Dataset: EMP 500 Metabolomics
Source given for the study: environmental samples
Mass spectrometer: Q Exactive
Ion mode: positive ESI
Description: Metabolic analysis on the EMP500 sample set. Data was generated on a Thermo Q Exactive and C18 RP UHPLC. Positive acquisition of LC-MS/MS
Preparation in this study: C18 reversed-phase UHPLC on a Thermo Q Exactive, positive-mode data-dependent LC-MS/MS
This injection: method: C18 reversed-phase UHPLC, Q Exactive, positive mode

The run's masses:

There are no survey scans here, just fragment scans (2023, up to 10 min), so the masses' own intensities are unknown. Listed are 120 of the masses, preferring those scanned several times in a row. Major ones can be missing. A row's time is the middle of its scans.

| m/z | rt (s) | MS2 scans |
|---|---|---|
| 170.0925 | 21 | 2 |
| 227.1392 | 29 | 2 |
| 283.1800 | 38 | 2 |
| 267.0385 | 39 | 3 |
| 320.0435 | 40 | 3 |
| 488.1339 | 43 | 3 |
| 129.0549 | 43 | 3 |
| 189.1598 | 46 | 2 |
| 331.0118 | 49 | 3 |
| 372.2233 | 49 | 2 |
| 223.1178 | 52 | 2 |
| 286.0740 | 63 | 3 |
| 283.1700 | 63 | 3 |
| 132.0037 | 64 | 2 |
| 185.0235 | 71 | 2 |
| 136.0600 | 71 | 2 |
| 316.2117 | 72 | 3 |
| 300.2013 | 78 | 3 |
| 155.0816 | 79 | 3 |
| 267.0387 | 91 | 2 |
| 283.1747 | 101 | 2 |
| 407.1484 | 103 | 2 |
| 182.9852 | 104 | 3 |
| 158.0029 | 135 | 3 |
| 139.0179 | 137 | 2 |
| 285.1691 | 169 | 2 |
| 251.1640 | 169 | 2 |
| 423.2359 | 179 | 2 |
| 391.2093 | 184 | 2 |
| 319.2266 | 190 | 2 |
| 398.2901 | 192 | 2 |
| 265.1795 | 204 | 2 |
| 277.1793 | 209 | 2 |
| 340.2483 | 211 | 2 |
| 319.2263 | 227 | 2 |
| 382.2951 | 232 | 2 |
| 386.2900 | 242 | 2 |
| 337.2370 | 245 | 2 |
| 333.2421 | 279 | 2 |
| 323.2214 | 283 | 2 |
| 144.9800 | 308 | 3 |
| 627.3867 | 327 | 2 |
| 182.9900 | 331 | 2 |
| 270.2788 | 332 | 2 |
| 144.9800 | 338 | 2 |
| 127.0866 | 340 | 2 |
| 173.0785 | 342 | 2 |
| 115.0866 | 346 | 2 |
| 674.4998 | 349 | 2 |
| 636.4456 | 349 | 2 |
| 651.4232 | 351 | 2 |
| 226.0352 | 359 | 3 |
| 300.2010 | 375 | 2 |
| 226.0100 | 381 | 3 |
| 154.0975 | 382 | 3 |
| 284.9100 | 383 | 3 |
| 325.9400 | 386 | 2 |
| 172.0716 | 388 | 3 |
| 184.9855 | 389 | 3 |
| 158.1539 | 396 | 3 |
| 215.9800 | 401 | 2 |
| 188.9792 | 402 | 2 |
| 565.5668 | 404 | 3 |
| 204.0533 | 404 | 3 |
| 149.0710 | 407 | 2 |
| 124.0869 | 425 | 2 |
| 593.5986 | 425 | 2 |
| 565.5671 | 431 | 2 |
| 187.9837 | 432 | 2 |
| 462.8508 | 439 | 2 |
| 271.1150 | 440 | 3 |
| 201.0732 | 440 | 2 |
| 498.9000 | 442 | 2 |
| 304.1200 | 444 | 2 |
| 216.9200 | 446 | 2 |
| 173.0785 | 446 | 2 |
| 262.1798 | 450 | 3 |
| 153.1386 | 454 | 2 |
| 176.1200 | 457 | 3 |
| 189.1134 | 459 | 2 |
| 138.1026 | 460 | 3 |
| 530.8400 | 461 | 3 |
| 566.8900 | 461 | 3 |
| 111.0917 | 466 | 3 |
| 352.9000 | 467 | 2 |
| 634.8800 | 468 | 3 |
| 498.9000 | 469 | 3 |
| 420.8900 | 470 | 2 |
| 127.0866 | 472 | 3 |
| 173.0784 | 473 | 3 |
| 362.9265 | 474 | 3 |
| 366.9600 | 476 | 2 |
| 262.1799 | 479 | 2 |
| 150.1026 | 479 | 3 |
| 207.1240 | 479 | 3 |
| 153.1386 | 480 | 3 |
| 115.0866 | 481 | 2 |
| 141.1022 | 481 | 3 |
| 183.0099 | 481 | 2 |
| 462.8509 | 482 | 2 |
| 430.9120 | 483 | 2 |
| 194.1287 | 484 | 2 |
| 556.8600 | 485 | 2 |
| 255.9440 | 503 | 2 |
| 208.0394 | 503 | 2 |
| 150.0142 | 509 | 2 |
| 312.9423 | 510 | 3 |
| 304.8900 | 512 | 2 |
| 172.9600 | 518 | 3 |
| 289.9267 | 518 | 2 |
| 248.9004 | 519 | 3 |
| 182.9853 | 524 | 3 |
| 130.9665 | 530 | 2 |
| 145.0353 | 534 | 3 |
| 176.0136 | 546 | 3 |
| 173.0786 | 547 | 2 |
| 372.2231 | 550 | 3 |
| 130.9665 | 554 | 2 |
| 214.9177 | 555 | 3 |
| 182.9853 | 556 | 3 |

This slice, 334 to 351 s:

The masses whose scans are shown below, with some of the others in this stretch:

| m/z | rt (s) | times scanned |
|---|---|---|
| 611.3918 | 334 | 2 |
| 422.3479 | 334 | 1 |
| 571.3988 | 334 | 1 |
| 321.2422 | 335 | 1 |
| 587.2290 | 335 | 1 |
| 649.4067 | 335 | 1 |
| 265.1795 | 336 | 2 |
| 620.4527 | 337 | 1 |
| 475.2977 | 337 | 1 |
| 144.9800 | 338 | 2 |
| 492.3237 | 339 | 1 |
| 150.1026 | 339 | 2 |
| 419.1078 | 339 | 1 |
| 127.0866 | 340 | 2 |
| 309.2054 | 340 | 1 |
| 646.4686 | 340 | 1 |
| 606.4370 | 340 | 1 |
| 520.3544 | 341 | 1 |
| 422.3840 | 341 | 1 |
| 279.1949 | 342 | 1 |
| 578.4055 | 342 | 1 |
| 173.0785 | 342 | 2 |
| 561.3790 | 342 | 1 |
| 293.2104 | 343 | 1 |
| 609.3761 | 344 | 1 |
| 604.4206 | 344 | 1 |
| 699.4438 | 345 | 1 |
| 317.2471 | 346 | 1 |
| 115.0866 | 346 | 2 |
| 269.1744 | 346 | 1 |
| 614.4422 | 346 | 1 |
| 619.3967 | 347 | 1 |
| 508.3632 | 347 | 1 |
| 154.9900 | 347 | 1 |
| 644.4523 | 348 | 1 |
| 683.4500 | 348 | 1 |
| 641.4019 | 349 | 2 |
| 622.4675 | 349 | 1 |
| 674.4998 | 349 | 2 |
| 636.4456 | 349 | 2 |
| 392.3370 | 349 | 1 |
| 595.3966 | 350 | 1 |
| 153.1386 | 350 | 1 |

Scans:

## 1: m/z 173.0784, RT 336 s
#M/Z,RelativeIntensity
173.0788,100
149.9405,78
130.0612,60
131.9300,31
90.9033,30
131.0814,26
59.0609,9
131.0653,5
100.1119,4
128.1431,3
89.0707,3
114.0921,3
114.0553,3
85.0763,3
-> The ion is C6H14NaO4+. This ion alone may not settle the call.

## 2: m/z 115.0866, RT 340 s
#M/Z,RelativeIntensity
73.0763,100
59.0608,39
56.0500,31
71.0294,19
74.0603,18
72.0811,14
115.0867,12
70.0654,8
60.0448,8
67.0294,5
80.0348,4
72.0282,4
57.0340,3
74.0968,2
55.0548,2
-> Ion C5H11N2O+, likely [M+H]+ of C5H10N2O; structure open. Estimated probability 0.90.
Fragment ions: 115.0867 C5H11N2O+ precursor; 74.0603 C3H8NO+ (loss of C2H3N); 73.0763 C3H9N2+ (loss of C2H2O); 72.0811 C4H10N+ (loss of HNCO); 70.0654 C4H8N+ (loss of CH3NO); 67.0294 C3H3N2+; 60.0448 C2H6NO+ (loss of C3H5N); 59.0608 C2H7N2+ (loss of C3H4O); 56.0500 C3H6N+ (loss of C2H5NO)
Chance of each structure for C5H10N2O [M+H]+: N-(1-aminopropylidene)acetamide, CCC(N)=NC(C)=O: 0.06; N-ethanimidoyl-N-methylacetamide, CC(=N)N(C)C(C)=O: 0.05; other: 0.89

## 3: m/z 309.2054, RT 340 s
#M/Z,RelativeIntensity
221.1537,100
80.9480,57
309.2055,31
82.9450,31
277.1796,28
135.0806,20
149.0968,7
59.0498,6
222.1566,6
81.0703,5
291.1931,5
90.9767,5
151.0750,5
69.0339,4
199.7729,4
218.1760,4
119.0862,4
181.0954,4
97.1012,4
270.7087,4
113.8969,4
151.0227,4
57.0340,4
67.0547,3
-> Ion formula probably C18H29O4+. Estimated probability 0.61.
Fragment ions: 309.2055 C18H29O4+ precursor; 277.1796 C17H25O3+ (loss of CH4O); 221.1537 C14H21O2+ (loss of C4H8O2); 151.0750 C9H11O2+; 149.0968 C10H13O+; 135.0806 C9H11O+; 119.0862 C9H11+; 97.1012 C7H13+; 81.0703 C6H9+; 69.0339 C4H5O+; 59.0498 C3H7O+
Chance of each structure for C18H28O4 [M+H]+: ethyl 2-[3-(2-ethoxy-2-oxoethyl)-1-adamantyl]acetate, CCOC(=O)CC12CC3CC(C1)CC(CC(=O)OCC)(C3)C2: 0.20; C=CCC1OC2OC3(C)CCC4C(C)CCC(C1C)C24OO3: 0.05; other: 0.75

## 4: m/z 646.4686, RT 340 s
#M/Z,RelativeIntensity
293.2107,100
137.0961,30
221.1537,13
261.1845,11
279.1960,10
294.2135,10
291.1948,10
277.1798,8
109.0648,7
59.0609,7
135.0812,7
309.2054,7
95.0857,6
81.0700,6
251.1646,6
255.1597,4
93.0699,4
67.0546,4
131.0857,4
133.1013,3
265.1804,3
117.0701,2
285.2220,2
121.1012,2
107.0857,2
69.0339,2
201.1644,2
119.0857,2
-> Candidate ion formulas, none certain: C38H64NO7+ 0.59. Assuming C38H64NO7+: peaks explained: 309.2054 C18H29O4+, 293.2107 C18H29O3+, 291.1948 C18H27O3+, 279.1960 C17H27O3+, 277.1798 C17H25O3+, 261.1845 C17H25O2+, 255.1597 C14H23O4+, 251.1646 C15H23O3+, 221.1537 C14H21O2+, 137.0961 C9H13O+, 135.0812 C9H11O+, 109.0648 C7H9O+, 95.0857 C7H11+, 81.0700 C6H9+.

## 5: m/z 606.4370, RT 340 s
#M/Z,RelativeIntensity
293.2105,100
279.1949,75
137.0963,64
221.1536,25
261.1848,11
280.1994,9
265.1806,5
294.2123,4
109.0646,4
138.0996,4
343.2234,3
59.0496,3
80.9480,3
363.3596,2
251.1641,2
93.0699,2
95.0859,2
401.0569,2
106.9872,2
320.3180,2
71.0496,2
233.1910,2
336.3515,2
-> Ion formula probably C35H60NO7+. Estimated probability 0.51.
Fragment ions: 293.2105 C18H29O3+; 279.1949 C17H27O3+; 265.1806 C16H25O3+; 261.1848 C17H25O2+; 221.1536 C14H21O2+; 137.0963 C9H13O+

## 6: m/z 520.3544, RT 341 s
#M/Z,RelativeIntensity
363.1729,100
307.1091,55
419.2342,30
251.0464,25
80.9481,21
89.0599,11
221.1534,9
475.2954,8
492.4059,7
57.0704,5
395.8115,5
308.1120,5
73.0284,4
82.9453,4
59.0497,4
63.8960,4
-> Likely bis(2,4-ditert-butylphenyl) ethyl phosphate, CCOP(=O)(Oc1ccc(C(C)(C)C)cc1C(C)(C)C)Oc1ccc(C(C)(C)C)cc1C(C)(C)C (C30H47O4P, [M+NH4]+). Estimated probability 0.72.
Fragment ions: 475.2954 C28H44O4P+ (loss of C2H7N); 419.2342 C24H36O4P+; 363.1729 C20H28O4P+; 307.1091 C16H20O4P+; 251.0464 C12H12O4P+; 57.0704 C4H9+
Chance of each structure for C30H47O4P [M+NH4]+: bis(2,4-ditert-butylphenyl) ethyl phosphate, CCOP(=O)(Oc1ccc(C(C)(C)C)cc1C(C)(C)C)Oc1ccc(C(C)(C)C)cc1C(C)(C)C: 0.72; other: 0.28

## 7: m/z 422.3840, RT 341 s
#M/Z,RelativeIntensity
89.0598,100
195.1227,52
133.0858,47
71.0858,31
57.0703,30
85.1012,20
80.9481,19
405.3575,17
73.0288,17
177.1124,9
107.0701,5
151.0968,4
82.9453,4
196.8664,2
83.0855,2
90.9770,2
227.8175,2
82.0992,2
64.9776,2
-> [M+NH4]+ of C23H48O5; probably 2-[2-[2-(2-pentadecoxyethoxy)ethoxy]ethoxy]ethanol, CCCCCCCCCCCCCCCOCCOCCOCCOCCO or a near isomer. Estimated probability 0.70. Class: Organooxygen compounds.
Fragment ions: 405.3575 C23H49O5+ (loss of NH3); 195.1227 C8H19O5+; 107.0701 C4H11O3+; 85.1012 C6H13+; 73.0288 C3H5O2+; 71.0858 C5H11+; 57.0703 C4H9+

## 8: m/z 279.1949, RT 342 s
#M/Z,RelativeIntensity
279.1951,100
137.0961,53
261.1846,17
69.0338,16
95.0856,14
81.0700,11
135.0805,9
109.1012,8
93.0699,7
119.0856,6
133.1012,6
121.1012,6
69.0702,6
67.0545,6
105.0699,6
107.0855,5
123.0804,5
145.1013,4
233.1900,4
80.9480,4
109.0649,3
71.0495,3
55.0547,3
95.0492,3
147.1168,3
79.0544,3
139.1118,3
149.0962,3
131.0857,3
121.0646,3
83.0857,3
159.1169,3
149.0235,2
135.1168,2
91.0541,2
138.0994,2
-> The ion is C17H27O3+. Estimated probability 0.99.
Fragment ions: 279.1951 C17H27O3+ precursor; 261.1846 C17H25O2+ (loss of H2O); 233.1900 C16H25O+ (loss of CH2O2); 159.1169 C12H15+; 149.0962 C10H13O+; 147.1168 C11H15+; 145.1013 C11H13+; 139.1118 C9H15O+; 137.0961 C9H13O+; 135.1168 C10H15+; 135.0805 C9H11O+; 133.1012 C10H13+; 131.0857 C10H11+; 123.0804 C8H11O+; 121.1012 C9H13+; 121.0646 C8H9O+; 119.0856 C9H11+; 109.1012 C8H13+; 109.0649 C7H9O+; 107.0855 C8H11+; 105.0699 C8H9+; 95.0856 C7H11+; 95.0492 C6H7O+; 93.0699 C7H9+; 91.0541 C7H7+; 83.0857 C6H11+; 81.0700 C6H9+; 79.0544 C6H7+; 71.0495 C4H7O+; 69.0702 C5H9+; 69.0338 C4H5O+; 67.0545 C5H7+; 55.0547 C4H7+

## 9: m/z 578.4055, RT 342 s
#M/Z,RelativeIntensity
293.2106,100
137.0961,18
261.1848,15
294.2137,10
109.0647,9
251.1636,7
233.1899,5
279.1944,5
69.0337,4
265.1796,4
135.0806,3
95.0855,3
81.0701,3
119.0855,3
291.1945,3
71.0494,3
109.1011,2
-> Candidate ion formulas, none certain: C33H56NO7+ 0.62. Assuming C33H56NO7+: assigned product ions: 293.2106 C18H29O3+, 279.1944 C17H27O3+, 261.1848 C17H25O2+, 251.1636 C15H23O3+, 233.1899 C16H25O+, 137.0961 C9H13O+, 109.0647 C7H9O+.

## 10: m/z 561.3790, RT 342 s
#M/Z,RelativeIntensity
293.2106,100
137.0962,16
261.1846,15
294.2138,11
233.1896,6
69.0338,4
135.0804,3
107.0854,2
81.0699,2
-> Candidate ion formulas, none certain: C33H53O7+ 0.69. Assuming C33H53O7+: peaks explained: 293.2106 C18H29O3+, 261.1846 C17H25O2+, 233.1896 C16H25O+, 137.0962 C9H13O+, 69.0338 C4H5O+.

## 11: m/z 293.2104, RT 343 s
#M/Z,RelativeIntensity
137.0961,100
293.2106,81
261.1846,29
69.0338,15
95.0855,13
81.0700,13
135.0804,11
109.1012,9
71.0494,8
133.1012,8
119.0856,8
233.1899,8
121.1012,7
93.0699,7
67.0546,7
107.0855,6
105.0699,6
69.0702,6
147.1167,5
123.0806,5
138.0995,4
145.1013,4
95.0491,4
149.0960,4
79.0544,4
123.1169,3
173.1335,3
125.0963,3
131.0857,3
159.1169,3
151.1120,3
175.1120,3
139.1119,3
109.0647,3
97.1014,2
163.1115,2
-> The ion is C18H29O3+. Estimated probability 1.00.
Fragment ions: 293.2106 C18H29O3+ precursor; 261.1846 C17H25O2+ (loss of CH4O); 233.1899 C16H25O+ (loss of C2H4O2); 147.1167 C11H15+; 145.1013 C11H13+; 137.0961 C9H13O+; 135.0804 C9H11O+; 133.1012 C10H13+; 123.0806 C8H11O+; 121.1012 C9H13+; 119.0856 C9H11+; 109.1012 C8H13+; 107.0855 C8H11+; 105.0699 C8H9+; 95.0855 C7H11+; 95.0491 C6H7O+; 93.0699 C7H9+; 81.0700 C6H9+; 71.0494 C4H7O+; 69.0702 C5H9+; 69.0338 C4H5O+; 67.0546 C5H7+

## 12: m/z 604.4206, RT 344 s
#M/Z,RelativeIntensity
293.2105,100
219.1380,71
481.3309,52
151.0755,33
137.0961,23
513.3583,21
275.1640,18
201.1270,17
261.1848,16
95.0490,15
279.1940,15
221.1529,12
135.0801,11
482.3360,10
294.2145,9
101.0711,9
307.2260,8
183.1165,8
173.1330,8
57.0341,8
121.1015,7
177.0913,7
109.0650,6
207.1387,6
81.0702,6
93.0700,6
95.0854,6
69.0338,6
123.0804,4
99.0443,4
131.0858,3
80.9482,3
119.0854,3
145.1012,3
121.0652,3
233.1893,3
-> Precursor loses C3H9NO2 to 513.3583. Fragments with one fitting formula: 173.1330 C13H17+, 121.1015 C9H13+, 101.0711 C4H9N2O+, 95.0854 C7H11+, 93.0700 C7H9+, 81.0702 C6H9+, 57.0341 C3H5O+.

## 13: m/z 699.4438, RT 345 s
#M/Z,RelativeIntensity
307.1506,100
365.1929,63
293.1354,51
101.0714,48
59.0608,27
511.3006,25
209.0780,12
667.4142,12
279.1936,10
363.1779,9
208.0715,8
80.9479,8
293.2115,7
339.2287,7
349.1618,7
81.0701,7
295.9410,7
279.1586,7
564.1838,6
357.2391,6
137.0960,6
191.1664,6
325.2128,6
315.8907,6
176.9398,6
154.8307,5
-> Ion formula probably C39H64NaO9+. This ion alone may not settle the call. Estimated probability 0.54.
Fragment ions: 667.4142 C38H60NaO8+ (loss of CH4O); 511.3006 C29H44NaO6+; 365.1929 C18H30NaO6+; 363.1779 C18H28NaO6+; 357.2391 C21H34NaO3+; 349.1618 C17H26NaO6+; 339.2287 C21H32NaO2+; 325.2128 C20H30NaO2+; 307.1506 C15H24NaO5+; 293.2115 C18H29O3+; 293.1354 C14H22NaO5+; 279.1936 C15H28NaO3+; 209.0780 C9H14NaO4+; 137.0960 C9H13O+; 81.0701 C6H9+

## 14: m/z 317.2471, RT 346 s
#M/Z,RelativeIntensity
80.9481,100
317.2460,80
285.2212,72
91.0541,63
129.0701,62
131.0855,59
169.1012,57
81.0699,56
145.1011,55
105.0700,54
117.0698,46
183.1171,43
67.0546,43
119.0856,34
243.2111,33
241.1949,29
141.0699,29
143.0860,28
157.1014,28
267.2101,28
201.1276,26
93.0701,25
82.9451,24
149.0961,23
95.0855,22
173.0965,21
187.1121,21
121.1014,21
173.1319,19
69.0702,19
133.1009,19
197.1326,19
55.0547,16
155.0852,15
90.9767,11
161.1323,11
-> Ion C21H33O2+, likely [M+H]+ of C21H32O2; structure open. Estimated probability 0.73. Class: Fatty Acyls.
Fragment ions: 317.2460 C21H33O2+ precursor; 285.2212 C20H29O+ (loss of CH4O); 267.2101 C20H27+; 243.2111 C18H27+ (loss of C3H6O2); 241.1949 C18H25+ (loss of C3H8O2); 201.1276 C14H17O+; 187.1121 C13H15O+; 173.1319 C13H17+; 173.0965 C12H13O+; 169.1012 C13H13+; 161.1323 C12H17+; 157.1014 C12H13+; 155.0852 C12H11+; 149.0961 C10H13O+; 145.1011 C11H13+; 143.0860 C11H11+; 141.0699 C11H9+; 133.1009 C10H13+; 131.0855 C10H11+; 129.0701 C10H9+; 121.1014 C9H13+; 119.0856 C9H11+; 117.0698 C9H9+; 105.0700 C8H9+; 95.0855 C7H11+; 93.0701 C7H9+; 91.0541 C7H7+; 81.0699 C6H9+; 69.0702 C5H9+; 67.0546 C5H7+; 55.0547 C4H7+

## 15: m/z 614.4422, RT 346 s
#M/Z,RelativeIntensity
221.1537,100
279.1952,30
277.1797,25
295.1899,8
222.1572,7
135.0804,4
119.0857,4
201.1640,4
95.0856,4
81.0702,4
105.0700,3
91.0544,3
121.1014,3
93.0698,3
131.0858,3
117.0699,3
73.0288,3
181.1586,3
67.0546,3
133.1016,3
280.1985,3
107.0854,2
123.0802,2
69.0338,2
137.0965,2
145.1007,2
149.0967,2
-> Candidate ion formulas, none certain: C37H60NO6+ 0.49.

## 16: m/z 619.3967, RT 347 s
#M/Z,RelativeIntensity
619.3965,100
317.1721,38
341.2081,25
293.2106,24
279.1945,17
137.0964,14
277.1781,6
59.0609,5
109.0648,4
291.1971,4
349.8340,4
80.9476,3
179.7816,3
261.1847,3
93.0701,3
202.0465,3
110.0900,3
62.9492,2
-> Fragments with one fitting formula: 93.0701 C7H9+, 59.0609 C2H7N2+. Candidate ion formulas, none certain: C37H56NaO6+ 0.09.

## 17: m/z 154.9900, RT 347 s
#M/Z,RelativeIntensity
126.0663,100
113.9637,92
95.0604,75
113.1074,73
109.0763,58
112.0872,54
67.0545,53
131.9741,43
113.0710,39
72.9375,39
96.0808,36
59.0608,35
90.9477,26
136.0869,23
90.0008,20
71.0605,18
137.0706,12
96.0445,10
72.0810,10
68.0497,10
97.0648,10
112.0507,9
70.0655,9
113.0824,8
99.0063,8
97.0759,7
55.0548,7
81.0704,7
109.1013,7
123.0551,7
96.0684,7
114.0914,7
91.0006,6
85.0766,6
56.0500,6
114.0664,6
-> Probably not a sample metabolite as such: iron adduct ion, FeC4H7N2O+. Estimated probability 0.93.

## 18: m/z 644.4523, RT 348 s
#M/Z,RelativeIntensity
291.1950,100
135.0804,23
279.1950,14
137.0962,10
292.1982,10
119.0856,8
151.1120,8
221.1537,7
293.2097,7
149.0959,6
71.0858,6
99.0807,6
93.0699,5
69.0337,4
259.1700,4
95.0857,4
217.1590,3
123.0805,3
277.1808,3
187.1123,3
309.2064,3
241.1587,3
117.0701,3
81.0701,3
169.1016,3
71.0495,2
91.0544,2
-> Candidate ion formulas, none certain: C38H62NO7+ 0.50. Assuming C38H62NO7+: assigned ions: 293.2097 C18H29O3+, 291.1950 C18H27O3+, 279.1950 C17H27O3+, 259.1700 C17H23O2+, 221.1537 C14H21O2+, 151.1120 C10H15O+, 149.0959 C10H13O+, 137.0962 C9H13O+, 135.0804 C9H11O+, 119.0856 C9H11+, 99.0807 C6H11O+, 93.0699 C7H9+, 71.0858 C5H11+, 69.0337 C4H5O+.

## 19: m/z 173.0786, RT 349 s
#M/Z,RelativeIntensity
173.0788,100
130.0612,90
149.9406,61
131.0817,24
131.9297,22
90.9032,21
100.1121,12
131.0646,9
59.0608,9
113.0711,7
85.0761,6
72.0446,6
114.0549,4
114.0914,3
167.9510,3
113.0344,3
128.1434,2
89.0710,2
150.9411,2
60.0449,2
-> Ion formula probably C6H14NaO4+. This ion alone may not settle the call.

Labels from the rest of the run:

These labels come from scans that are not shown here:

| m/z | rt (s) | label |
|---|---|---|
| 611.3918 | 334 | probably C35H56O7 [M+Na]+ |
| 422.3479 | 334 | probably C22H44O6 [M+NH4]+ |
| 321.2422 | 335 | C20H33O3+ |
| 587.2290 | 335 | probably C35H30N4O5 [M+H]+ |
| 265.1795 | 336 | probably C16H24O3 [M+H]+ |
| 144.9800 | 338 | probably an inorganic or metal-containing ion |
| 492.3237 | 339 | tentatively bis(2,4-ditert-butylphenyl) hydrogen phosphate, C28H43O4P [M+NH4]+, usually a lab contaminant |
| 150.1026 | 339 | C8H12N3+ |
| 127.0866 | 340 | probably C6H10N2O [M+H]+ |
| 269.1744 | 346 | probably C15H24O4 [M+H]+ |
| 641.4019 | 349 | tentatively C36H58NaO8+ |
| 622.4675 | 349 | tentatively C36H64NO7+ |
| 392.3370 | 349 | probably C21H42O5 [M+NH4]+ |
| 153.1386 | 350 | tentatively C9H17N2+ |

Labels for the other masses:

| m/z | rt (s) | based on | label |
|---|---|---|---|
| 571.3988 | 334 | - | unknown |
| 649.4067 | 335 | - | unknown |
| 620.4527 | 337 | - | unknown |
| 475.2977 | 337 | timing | probably [M+H]+ of the molecule that gives 492.3237 (C28H43O4P), usually a lab contaminant |
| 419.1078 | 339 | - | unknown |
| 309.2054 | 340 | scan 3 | tentatively C18H29O4+ |
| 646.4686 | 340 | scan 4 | unknown |
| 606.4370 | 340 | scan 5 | tentatively C35H60NO7+ |
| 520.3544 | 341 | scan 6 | likely bis(2,4-ditert-butylphenyl) ethyl phosphate, C30H47O4P [M+NH4]+, usually a lab contaminant |
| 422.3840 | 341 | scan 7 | likely 2-[2-[2-(2-pentadecoxyethoxy)ethoxy]ethoxy]ethanol or an isomer, C23H48O5 [M+NH4]+, usually a lab contaminant |
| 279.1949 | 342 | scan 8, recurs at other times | C17H27O3+ (perhaps background, or a peak's tail) |
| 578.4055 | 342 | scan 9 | unknown |
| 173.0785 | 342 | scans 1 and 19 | probably C6H14NaO4+ |
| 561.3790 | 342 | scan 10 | unknown |
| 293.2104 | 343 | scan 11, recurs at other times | C18H29O3+ (perhaps background, or a peak's tail) |
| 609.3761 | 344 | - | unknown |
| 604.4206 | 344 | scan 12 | unknown |
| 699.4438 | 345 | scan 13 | tentatively C39H64NaO9+ |
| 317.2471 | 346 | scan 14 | probably C21H32O2 [M+H]+ |
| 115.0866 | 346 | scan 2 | probably C5H10N2O [M+H]+ |
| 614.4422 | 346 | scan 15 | unknown |
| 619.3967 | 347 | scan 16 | unknown |
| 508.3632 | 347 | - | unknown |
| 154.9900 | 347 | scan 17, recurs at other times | probably an iron adduct ion (perhaps background, or a peak's tail) |
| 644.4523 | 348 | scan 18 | unknown |
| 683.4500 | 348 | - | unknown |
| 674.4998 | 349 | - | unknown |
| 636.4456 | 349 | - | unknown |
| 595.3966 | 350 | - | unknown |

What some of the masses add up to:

- At 339 s, 2 masses probably come from one molecule, tentatively bis(2,4-ditert-butylphenyl) hydrogen phosphate (C28H43O4P), usually a lab contaminant: 492.3237 [M+NH4]+ and 475.2977 [M+H]+.